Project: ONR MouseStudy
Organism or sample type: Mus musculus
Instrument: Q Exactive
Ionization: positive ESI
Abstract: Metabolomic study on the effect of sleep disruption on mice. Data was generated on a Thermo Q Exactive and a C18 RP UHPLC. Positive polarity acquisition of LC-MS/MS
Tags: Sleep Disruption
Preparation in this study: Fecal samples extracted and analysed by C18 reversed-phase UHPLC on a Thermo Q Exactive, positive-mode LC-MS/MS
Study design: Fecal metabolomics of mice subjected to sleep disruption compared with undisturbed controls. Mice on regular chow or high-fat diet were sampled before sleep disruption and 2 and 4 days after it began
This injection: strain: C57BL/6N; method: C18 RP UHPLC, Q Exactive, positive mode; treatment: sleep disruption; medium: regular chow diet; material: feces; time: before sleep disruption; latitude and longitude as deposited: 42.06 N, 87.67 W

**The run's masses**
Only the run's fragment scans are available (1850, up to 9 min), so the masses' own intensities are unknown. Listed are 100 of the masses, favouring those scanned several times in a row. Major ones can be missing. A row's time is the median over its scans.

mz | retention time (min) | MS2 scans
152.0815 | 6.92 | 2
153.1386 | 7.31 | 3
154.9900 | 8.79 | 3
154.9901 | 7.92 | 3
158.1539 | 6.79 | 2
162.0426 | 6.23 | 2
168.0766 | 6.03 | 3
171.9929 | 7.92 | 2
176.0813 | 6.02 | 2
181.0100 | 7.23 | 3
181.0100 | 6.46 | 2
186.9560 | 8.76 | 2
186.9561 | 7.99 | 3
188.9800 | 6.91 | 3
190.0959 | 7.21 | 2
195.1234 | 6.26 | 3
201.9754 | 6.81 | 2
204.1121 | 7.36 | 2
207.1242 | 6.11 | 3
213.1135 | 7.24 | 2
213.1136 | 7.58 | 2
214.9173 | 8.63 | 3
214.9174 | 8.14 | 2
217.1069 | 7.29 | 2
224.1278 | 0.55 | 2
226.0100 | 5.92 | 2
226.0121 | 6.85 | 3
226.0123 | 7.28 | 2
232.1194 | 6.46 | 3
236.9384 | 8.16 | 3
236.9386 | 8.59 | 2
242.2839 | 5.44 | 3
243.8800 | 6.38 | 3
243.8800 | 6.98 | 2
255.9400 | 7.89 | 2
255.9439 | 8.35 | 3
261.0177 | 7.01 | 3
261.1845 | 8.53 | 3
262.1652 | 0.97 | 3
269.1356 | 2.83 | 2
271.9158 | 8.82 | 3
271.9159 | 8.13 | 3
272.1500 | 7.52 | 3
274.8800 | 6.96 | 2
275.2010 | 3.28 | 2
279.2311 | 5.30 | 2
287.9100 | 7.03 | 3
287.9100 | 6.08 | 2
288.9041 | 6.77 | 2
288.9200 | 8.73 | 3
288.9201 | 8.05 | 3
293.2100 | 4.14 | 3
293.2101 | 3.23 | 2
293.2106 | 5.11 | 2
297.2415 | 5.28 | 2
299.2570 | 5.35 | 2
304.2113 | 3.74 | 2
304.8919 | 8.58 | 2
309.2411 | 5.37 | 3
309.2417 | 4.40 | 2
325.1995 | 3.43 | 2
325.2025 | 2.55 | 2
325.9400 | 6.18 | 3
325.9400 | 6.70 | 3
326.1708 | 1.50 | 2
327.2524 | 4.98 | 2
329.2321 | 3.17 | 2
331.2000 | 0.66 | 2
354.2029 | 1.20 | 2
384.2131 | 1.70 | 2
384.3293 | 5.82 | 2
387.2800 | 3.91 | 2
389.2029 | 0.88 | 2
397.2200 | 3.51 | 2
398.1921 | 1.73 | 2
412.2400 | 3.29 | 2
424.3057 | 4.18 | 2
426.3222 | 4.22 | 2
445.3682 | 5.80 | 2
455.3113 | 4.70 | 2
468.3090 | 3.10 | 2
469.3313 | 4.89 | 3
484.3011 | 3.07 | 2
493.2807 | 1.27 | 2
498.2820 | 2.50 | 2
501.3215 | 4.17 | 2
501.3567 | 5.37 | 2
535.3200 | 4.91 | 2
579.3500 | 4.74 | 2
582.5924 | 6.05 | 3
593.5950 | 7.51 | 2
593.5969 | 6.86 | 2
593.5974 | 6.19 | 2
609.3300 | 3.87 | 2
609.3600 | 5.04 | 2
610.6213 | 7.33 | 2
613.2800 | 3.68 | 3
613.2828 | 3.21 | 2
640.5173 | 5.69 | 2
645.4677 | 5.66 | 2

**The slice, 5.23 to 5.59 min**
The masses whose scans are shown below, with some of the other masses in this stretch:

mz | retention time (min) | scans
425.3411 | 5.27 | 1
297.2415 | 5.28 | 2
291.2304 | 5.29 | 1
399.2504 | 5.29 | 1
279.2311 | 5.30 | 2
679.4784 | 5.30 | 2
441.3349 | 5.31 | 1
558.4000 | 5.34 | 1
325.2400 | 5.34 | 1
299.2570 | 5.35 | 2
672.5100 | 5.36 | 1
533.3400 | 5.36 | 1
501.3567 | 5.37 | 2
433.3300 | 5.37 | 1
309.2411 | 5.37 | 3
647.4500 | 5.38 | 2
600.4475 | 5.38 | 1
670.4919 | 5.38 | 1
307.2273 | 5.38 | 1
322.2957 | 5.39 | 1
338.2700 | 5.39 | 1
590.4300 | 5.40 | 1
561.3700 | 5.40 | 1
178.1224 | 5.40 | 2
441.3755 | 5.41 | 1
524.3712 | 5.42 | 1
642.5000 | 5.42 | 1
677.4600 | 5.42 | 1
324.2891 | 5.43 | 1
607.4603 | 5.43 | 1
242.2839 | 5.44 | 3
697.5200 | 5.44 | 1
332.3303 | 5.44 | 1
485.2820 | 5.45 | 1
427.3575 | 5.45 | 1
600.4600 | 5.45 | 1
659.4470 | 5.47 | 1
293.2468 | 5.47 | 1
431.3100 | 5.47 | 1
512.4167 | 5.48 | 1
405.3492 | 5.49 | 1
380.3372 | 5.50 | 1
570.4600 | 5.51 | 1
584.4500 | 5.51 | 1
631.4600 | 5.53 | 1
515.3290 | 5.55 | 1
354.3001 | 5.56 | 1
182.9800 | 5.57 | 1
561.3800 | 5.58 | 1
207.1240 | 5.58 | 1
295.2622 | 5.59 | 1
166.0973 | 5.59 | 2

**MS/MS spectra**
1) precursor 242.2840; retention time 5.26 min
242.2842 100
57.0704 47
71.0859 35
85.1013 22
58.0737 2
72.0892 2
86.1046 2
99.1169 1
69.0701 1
Composition C16H36N+; not identified further. Class: Organonitrogen compounds.
Peaks:
- 57.0704 C4H9+ (loss of C12H27N)
- 71.0859 C5H11+ (loss of C11H25N)
- 85.1013 C6H13+ (loss of C10H23N)
- 242.2842 precursor

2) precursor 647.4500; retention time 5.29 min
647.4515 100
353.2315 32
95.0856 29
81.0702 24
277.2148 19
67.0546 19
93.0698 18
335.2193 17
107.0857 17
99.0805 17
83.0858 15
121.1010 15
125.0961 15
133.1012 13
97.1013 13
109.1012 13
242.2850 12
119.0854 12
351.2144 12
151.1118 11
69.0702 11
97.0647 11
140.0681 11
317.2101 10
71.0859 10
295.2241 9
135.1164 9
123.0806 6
Ion formula probably C36H64NaO8+. A better scan would help confirm this.
Peaks:
- 67.0546 C5H7+
- 69.0702 C5H9+
- 71.0859 C5H11+
- 81.0702 C6H9+
- 83.0858 C6H11+
- 93.0698 C7H9+
- 95.0856 C7H11+
- 97.0647 C6H9O+
- 97.1013 C7H13+
- 99.0805 C6H11O+
- 107.0857 C8H11+
- 109.1012 C8H13+
- 119.0854 C9H11+
- 123.0806 C8H11O+
- 125.0961 C8H13O+
- 135.1164 C10H15+
- 151.1118 C10H15O+
- 295.2241 C16H32NaO3+
- 647.4515 precursor

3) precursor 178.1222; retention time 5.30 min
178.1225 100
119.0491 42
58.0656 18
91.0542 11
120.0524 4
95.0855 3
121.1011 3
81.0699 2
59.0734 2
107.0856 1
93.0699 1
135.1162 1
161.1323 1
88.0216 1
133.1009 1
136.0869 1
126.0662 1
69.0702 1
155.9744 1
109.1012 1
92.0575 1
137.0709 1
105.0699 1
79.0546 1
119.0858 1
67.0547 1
Composition C11H16NO+; not identified further.
Candidates for C11H16NO [M]+, with the chance of each:
- 0.34 (3-formylphenyl)methyl-trimethylazanium, C[N+](C)(C)Cc1cccc(C=O)c1
- 0.27 (2-formylphenyl)methyl-trimethylazanium, C[N+](C)(C)Cc1ccccc1C=O
- 0.16 trimethyl(phenacyl)azanium, C[N+](C)(C)CC(=O)c1ccccc1
- 0.04 (4-formylphenyl)methyl-trimethylazanium, C[N+](C)(C)Cc1ccc(C=O)cc1
- 0.19 not listed
Peaks:
- 58.0656 C3H8N+ (loss of C8H8O)
- 81.0699 C6H9+ (loss of C5H7NO)
- 91.0542 C7H7+ (loss of C4H9NO)
- 95.0855 C7H11+ (loss of C4H5NO)
- 119.0491 C8H7O+ (loss of C3H9N)
- 178.1225 precursor

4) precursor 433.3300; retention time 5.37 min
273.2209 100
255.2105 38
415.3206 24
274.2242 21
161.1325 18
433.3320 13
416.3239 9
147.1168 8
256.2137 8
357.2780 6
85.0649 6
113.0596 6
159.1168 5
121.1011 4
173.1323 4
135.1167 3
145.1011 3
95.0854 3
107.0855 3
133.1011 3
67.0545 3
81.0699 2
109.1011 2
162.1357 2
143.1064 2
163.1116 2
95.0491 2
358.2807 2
[M+H]+ of C27H44O4; a weak lead is Barbourgenin, CC1C2C(CC3C4CCC5CC(O)CCC5(C)C4CCC32C)OC12CCC(CO)CO2 or something close to it.
Peaks:
- 85.0649 C5H9O+
- 113.0596 C6H9O2+
- 147.1168 C11H15+
- 159.1168 C12H15+
- 161.1325 C12H17+
- 255.2105 C19H27+ (loss of C8H18O4)
- 273.2209 C19H29O+ (loss of C8H16O3)
- 357.2780 C24H37O2+ (loss of C3H8O2)
- 415.3206 C27H43O3+ (loss of H2O)
- 433.3320 precursor

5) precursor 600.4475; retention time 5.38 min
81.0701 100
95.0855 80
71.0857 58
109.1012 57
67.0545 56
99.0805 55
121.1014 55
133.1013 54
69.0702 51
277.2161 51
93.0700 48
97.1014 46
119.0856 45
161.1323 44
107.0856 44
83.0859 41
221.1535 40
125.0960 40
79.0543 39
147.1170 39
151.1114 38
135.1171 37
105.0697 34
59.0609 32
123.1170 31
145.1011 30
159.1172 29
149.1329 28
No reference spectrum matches. Tentative formulas, best first: C33H62NO8+ 0.41. By mass alone: 161.1323 C12H17+, 159.1172 C12H15+, 149.1329 C11H17+, 147.1170 C11H15+, 145.1011 C11H13+, 135.1171 C10H15+, 123.1170 C9H15+, 119.0856 C9H11+, 109.1012 C8H13+, 107.0856 C8H11+, 105.0697 C8H9+, 97.1014 C7H13+, 95.0855 C7H11+, 93.0700 C7H9+, 83.0859 C6H11+, 81.0701 C6H9+, 79.0543 C6H7+, 71.0857 C5H11+, 69.0702 C5H9+, 67.0545 C5H7+, 59.0609 C2H7N2+.

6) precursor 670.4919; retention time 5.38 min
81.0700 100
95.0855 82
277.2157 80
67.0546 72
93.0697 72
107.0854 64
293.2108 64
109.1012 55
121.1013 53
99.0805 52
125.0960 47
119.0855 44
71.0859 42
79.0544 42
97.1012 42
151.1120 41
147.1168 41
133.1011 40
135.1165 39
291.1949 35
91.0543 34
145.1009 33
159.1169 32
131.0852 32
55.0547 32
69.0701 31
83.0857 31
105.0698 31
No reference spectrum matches. Tentative formulas, best first: C37H68NO9+ 0.12. By mass alone: 159.1169 C12H15+, 147.1168 C11H15+, 145.1009 C11H13+, 135.1165 C10H15+, 131.0852 C10H11+, 119.0855 C9H11+, 109.1012 C8H13+, 107.0854 C8H11+, 105.0698 C8H9+, 97.1012 C7H13+, 95.0855 C7H11+, 93.0697 C7H9+, 91.0543 C7H7+, 83.0857 C6H11+, 81.0700 C6H9+, 79.0544 C6H7+, 71.0859 C5H11+, 69.0701 C5H9+, 67.0546 C5H7+, 55.0547 C4H7+.

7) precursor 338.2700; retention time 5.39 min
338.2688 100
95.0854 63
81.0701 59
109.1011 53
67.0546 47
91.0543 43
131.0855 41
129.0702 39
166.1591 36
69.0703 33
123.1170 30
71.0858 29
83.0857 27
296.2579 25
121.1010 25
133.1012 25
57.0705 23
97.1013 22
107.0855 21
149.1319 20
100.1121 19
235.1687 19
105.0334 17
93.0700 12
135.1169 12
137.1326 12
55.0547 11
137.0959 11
Composition C20H36NO3+; not identified further. A better scan would help confirm this.
Peaks:
- 55.0547 C4H7+
- 57.0705 C4H9+
- 67.0546 C5H7+
- 69.0703 C5H9+
- 71.0858 C5H11+
- 81.0701 C6H9+
- 83.0857 C6H11+
- 91.0543 C7H7+
- 93.0700 C7H9+
- 95.0854 C7H11+
- 97.1013 C7H13+
- 100.1121 C6H14N+
- 105.0334 C7H5O+
- 107.0855 C8H11+
- 109.1011 C8H13+
- 123.1170 C9H15+
- 129.0702 C10H9+
- 131.0855 C10H11+
- 135.1169 C10H15+
- 137.0959 C9H13O+
- 137.1326 C10H17+
- 149.1319 C11H17+ (loss of C9H19NO3)
- 166.1591 C11H20N+ (loss of C9H16O3)
- 235.1687 C15H23O2+ (loss of C5H13NO)
- 296.2579 C18H34NO2+ (loss of C2H2O)
- 338.2688 precursor

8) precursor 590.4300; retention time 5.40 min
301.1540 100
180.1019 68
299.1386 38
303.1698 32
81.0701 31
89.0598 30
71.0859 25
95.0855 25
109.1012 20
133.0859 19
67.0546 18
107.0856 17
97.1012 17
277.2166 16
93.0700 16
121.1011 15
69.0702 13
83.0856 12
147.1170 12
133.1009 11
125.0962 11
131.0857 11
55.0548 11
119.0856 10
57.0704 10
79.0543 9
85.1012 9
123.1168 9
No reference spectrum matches. Formula: undetermined. By mass alone: 147.1170 C11H15+, 131.0857 C10H11+, 123.1168 C9H15+, 119.0856 C9H11+, 109.1012 C8H13+, 107.0856 C8H11+, 97.1012 C7H13+, 95.0855 C7H11+, 93.0700 C7H9+, 89.0598 C4H9O2+, 85.1012 C6H13+, 83.0856 C6H11+, 81.0701 C6H9+, 79.0543 C6H7+, 71.0859 C5H11+, 69.0702 C5H9+, 67.0546 C5H7+, 57.0704 C4H9+, 55.0548 C4H7+.

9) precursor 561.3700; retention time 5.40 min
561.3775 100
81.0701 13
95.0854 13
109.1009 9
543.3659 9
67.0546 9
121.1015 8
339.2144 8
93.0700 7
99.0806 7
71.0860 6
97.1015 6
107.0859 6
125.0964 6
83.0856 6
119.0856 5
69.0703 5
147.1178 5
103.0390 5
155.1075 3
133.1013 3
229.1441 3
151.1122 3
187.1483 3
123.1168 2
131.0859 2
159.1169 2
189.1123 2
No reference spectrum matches. Tentative formulas, best first: C40H49O2+ 0.20. By mass alone: 159.1169 C12H15+, 155.1075 C9H15O2+, 147.1178 C11H15+, 131.0859 C10H11+, 123.1168 C9H15+, 119.0856 C9H11+, 109.1009 C8H13+, 107.0859 C8H11+, 103.0390 C4H7O3+, 97.1015 C7H13+, 95.0854 C7H11+, 93.0700 C7H9+, 83.0856 C6H11+, 81.0701 C6H9+, 71.0860 C5H11+, 69.0703 C5H9+, 67.0546 C5H7+.

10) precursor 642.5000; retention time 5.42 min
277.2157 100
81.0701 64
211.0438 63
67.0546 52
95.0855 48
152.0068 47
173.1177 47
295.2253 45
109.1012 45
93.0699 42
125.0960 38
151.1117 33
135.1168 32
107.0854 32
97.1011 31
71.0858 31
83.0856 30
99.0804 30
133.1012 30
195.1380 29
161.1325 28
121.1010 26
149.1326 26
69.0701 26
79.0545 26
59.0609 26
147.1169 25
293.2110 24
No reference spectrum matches. Formula: undetermined. By mass alone: 161.1325 C12H17+, 149.1326 C11H17+, 147.1169 C11H15+, 135.1168 C10H15+, 109.1012 C8H13+, 107.0854 C8H11+, 97.1011 C7H13+, 95.0855 C7H11+, 93.0699 C7H9+, 83.0856 C6H11+, 81.0701 C6H9+, 79.0545 C6H7+, 71.0858 C5H11+, 69.0701 C5H9+, 67.0546 C5H7+, 59.0609 C2H7N2+.

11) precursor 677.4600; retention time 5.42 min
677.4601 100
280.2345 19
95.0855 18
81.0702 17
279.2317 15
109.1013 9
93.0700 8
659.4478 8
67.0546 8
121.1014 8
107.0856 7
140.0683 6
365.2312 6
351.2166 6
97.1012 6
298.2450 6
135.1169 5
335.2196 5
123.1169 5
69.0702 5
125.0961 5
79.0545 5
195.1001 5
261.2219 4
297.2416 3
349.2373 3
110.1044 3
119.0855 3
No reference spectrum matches. Formula: undetermined. Mass differences fit H2O to 659.4478. By mass alone: 135.1169 C10H15+, 123.1169 C9H15+, 119.0855 C9H11+, 109.1013 C8H13+, 107.0856 C8H11+, 97.1012 C7H13+, 95.0855 C7H11+, 93.0700 C7H9+, 81.0702 C6H9+, 79.0545 C6H7+, 69.0702 C5H9+, 67.0546 C5H7+.

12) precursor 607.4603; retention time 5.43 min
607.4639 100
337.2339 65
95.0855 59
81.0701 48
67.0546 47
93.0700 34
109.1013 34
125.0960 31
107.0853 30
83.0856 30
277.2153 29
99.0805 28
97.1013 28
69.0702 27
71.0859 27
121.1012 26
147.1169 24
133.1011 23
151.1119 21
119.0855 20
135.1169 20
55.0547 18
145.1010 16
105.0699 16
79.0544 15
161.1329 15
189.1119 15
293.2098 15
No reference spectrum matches. Formula: undetermined. By mass alone: 161.1329 C12H17+, 147.1169 C11H15+, 145.1010 C11H13+, 135.1169 C10H15+, 119.0855 C9H11+, 109.1013 C8H13+, 107.0853 C8H11+, 105.0699 C8H9+, 97.1013 C7H13+, 95.0855 C7H11+, 93.0700 C7H9+, 83.0856 C6H11+, 81.0701 C6H9+, 79.0544 C6H7+, 71.0859 C5H11+, 69.0702 C5H9+, 67.0546 C5H7+, 55.0547 C4H7+.

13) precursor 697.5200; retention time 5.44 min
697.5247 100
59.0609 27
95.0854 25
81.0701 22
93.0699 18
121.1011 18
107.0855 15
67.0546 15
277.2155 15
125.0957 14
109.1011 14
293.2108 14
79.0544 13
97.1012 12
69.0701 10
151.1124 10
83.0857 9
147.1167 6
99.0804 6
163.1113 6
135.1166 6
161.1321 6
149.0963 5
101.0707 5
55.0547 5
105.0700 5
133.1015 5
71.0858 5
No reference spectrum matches. Formula: undetermined. By mass alone: 161.1321 C12H17+, 147.1167 C11H15+, 135.1166 C10H15+, 109.1011 C8H13+, 107.0855 C8H11+, 105.0700 C8H9+, 101.0707 C4H9N2O+, 97.1012 C7H13+, 95.0854 C7H11+, 93.0699 C7H9+, 83.0857 C6H11+, 81.0701 C6H9+, 79.0544 C6H7+, 71.0858 C5H11+, 69.0701 C5H9+, 67.0546 C5H7+, 59.0609 C2H7N2+, 55.0547 C4H7+.

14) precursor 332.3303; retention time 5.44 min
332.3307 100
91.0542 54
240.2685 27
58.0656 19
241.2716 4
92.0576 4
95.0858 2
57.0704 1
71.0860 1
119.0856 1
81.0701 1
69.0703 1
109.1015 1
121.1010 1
[M]+ of C23H42N; probably Benzyl-dimethyl-tetradecylammonium, CCCCCCCCCCCCCC[N+](C)(C)Cc1ccccc1 or a near isomer. Class: Benzene and substituted derivatives.
Peaks:
- 58.0656 C3H8N+
- 91.0542 C7H7+
- 240.2685 C16H34N+ (loss of C7H8)
- 332.3307 precursor

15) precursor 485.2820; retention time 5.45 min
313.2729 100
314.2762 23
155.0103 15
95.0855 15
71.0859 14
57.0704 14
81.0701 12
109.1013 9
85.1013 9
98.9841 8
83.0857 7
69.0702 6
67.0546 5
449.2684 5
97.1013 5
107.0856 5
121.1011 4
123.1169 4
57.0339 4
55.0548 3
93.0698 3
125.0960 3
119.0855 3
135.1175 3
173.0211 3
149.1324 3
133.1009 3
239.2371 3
A weak lead: LPG 16:0, C22H45O9P, [M+H]+.
Peaks:
- 57.0704 C4H9+
- 67.0546 C5H7+
- 69.0702 C5H9+
- 71.0859 C5H11+
- 81.0701 C6H9+
- 83.0857 C6H11+
- 85.1013 C6H13+
- 95.0855 C7H11+
- 97.1013 C7H13+
- 98.9841 H4O4P+
- 107.0856 C8H11+
- 109.1013 C8H13+
- 123.1169 C9H15+
- 155.0103 C3H8O5P+
- 313.2729 C19H37O3+ (loss of C3H9O6P)
- 449.2684 C22H42O7P+ (loss of 2 H2O)

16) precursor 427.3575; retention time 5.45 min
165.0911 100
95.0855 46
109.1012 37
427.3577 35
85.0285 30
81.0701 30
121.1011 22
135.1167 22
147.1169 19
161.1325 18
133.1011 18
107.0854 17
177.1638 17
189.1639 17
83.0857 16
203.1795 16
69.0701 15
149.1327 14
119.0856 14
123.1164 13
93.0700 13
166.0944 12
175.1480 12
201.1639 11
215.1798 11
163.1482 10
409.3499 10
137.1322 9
Ion formula probably C29H47O2+.
Peaks:
- 69.0701 C5H9+
- 81.0701 C6H9+
- 83.0857 C6H11+
- 85.0285 C4H5O2+
- 93.0700 C7H9+
- 95.0855 C7H11+
- 107.0854 C8H11+
- 109.1012 C8H13+
- 119.0856 C9H11+
- 123.1164 C9H15+
- 135.1167 C10H15+
- 137.1322 C10H17+
- 147.1169 C11H15+
- 149.1327 C11H17+
- 161.1325 C12H17+
- 163.1482 C12H19+
- 165.0911 C10H13O2+
- 175.1480 C13H19+
- 177.1638 C13H21+
- 189.1639 C14H21+
- 201.1639 C15H21+
- 203.1795 C15H23+
- 215.1798 C16H23+
- 409.3499 C29H45O+ (loss of H2O)
- 427.3577 precursor

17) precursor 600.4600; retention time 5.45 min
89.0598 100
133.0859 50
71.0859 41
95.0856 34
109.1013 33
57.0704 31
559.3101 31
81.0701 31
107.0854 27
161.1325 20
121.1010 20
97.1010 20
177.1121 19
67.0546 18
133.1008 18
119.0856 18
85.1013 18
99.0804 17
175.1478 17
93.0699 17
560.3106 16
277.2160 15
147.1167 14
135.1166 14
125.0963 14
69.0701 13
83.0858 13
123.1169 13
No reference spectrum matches. Formula: undetermined. By mass alone: 161.1325 C12H17+, 147.1167 C11H15+, 135.1166 C10H15+, 123.1169 C9H15+, 119.0856 C9H11+, 109.1013 C8H13+, 107.0854 C8H11+, 97.1010 C7H13+, 95.0856 C7H11+, 93.0699 C7H9+, 89.0598 C4H9O2+, 85.1013 C6H13+, 83.0858 C6H11+, 81.0701 C6H9+, 71.0859 C5H11+, 69.0701 C5H9+, 67.0546 C5H7+, 57.0704 C4H9+.

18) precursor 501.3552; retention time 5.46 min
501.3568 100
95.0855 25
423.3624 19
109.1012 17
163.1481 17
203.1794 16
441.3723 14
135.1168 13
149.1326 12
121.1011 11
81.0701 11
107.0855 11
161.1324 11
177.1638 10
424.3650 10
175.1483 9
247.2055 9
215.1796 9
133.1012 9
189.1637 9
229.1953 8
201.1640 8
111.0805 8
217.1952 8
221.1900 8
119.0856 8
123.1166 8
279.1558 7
Ion formula probably C29H50NaO5+.
Peaks:
- 81.0701 C6H9+
- 95.0855 C7H11+
- 107.0855 C8H11+
- 109.1012 C8H13+
- 111.0805 C7H11O+
- 119.0856 C9H11+
- 123.1166 C9H15+
- 135.1168 C10H15+
- 149.1326 C11H17+
- 161.1324 C12H17+
- 163.1481 C12H19+
- 175.1483 C13H19+
- 177.1638 C13H21+
- 189.1637 C14H21+
- 201.1640 C15H21+
- 203.1794 C15H23+
- 215.1796 C16H23+
- 217.1952 C16H25+
- 221.1900 C15H25O+
- 229.1953 C17H25+
- 247.2055 C17H27O+
- 279.1558 C14H24NaO4+
- 423.3624 C28H48NaO+ (loss of CH2O4)
- 501.3568 precursor

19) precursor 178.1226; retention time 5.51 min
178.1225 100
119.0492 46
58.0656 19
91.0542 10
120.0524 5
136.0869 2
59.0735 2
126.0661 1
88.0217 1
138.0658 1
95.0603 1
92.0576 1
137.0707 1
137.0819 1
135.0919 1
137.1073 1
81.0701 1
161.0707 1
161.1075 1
Composition C11H16NO+; not identified further. Class: Benzene and substituted derivatives.
Candidates for C11H16NO [M]+, with the chance of each:
- 0.34 (3-formylphenyl)methyl-trimethylazanium, C[N+](C)(C)Cc1cccc(C=O)c1
- 0.27 (2-formylphenyl)methyl-trimethylazanium, C[N+](C)(C)Cc1ccccc1C=O
- 0.16 trimethyl(phenacyl)azanium, C[N+](C)(C)CC(=O)c1ccccc1
- 0.04 (4-formylphenyl)methyl-trimethylazanium, C[N+](C)(C)Cc1ccc(C=O)cc1
- 0.19 not listed
Peaks:
- 58.0656 C3H8N+ (loss of C8H8O)
- 91.0542 C7H7+ (loss of C4H9NO)
- 119.0492 C8H7O+ (loss of C3H9N)
- 178.1225 precursor

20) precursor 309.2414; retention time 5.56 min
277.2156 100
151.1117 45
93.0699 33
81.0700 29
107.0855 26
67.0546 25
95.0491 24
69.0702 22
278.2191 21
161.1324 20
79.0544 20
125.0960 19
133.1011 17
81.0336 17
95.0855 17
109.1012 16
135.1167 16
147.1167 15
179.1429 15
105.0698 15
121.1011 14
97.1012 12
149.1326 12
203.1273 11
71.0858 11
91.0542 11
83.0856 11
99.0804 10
Composition C19H33O3+; not identified further. Class: Fatty Acyls.
Peaks:
- 67.0546 C5H7+
- 69.0702 C5H9+
- 71.0858 C5H11+
- 79.0544 C6H7+
- 81.0336 C5H5O+
- 81.0700 C6H9+
- 83.0856 C6H11+
- 91.0542 C7H7+
- 93.0699 C7H9+
- 95.0491 C6H7O+
- 95.0855 C7H11+
- 97.1012 C7H13+
- 99.0804 C6H11O+
- 105.0698 C8H9+
- 107.0855 C8H11+
- 109.1012 C8H13+
- 125.0960 C8H13O+ (loss of C11H20O2)
- 135.1167 C10H15+ (loss of C9H18O3)
- 147.1167 C11H15+ (loss of C8H18O3)
- 149.1326 C11H17+ (loss of C8H16O3)
- 151.1117 C10H15O+ (loss of C9H18O2)
- 161.1324 C12H17+ (loss of C7H16O3)
- 179.1429 C12H19O+ (loss of C7H14O2)
- 277.2156 C18H29O2+ (loss of CH4O)

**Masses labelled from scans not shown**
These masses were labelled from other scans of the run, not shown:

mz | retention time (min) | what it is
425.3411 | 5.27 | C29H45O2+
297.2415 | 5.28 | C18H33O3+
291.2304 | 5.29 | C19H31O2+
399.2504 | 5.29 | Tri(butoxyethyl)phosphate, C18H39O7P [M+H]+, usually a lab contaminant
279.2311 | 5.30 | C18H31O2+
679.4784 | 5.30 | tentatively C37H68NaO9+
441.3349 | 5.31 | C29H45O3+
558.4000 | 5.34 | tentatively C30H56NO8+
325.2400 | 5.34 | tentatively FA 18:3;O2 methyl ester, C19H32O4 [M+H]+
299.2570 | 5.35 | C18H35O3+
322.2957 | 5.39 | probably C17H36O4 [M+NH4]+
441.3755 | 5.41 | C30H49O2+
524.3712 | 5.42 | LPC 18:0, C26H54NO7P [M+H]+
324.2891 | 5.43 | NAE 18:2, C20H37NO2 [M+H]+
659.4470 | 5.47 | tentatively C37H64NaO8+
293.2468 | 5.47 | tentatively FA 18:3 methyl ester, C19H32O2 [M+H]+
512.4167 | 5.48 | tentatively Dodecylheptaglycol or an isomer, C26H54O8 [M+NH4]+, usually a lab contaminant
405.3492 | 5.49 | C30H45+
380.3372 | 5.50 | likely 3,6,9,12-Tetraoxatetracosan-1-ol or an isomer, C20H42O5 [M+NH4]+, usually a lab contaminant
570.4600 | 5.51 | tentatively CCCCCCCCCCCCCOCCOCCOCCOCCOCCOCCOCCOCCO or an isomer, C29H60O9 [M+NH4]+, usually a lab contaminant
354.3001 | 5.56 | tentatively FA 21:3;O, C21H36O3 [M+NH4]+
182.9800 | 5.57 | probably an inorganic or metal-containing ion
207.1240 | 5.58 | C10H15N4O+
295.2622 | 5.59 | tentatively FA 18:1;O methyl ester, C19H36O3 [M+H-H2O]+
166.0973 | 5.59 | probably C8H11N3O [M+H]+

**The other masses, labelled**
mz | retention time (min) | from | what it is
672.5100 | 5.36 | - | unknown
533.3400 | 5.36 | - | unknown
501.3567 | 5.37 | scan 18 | tentatively C29H50NaO5+
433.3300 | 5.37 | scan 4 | tentatively Barbourgenin or an isomer, C27H44O4 [M+H]+
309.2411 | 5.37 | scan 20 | C19H33O3+
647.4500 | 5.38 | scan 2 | tentatively C36H64NaO8+
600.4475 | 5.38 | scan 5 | unknown
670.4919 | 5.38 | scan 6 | unknown
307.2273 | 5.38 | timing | probably [M+H-H2O]+ of the molecule that gives 325.2400 (tentatively FA 18:3;O2 methyl ester)
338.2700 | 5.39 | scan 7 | probably C20H36NO3+
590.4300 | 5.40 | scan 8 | unknown
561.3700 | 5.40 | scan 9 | unknown
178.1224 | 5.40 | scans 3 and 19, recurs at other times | C11H16NO+ (perhaps background, or a peak's tail)
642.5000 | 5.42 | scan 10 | unknown
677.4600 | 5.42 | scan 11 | unknown
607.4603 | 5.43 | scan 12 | unknown
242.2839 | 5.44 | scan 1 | C16H36N+
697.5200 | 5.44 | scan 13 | unknown
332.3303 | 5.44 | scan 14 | likely Benzyl-dimethyl-tetradecylammonium or an isomer, C23H42N [M]+, usually a lab contaminant
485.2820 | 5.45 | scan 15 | tentatively LPG 16:0, C22H45O9P [M+H]+
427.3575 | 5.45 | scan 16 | tentatively C29H47O2+
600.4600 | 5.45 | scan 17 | unknown
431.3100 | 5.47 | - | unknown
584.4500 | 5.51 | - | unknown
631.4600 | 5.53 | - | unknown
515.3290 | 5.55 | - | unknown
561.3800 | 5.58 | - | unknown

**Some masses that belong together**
- At 5.34 min, 2 masses probably come from one molecule, tentatively FA 18:3;O2 methyl ester (C19H32O4): 325.2400 [M+H]+ and 307.2273 [M+H-H2O]+.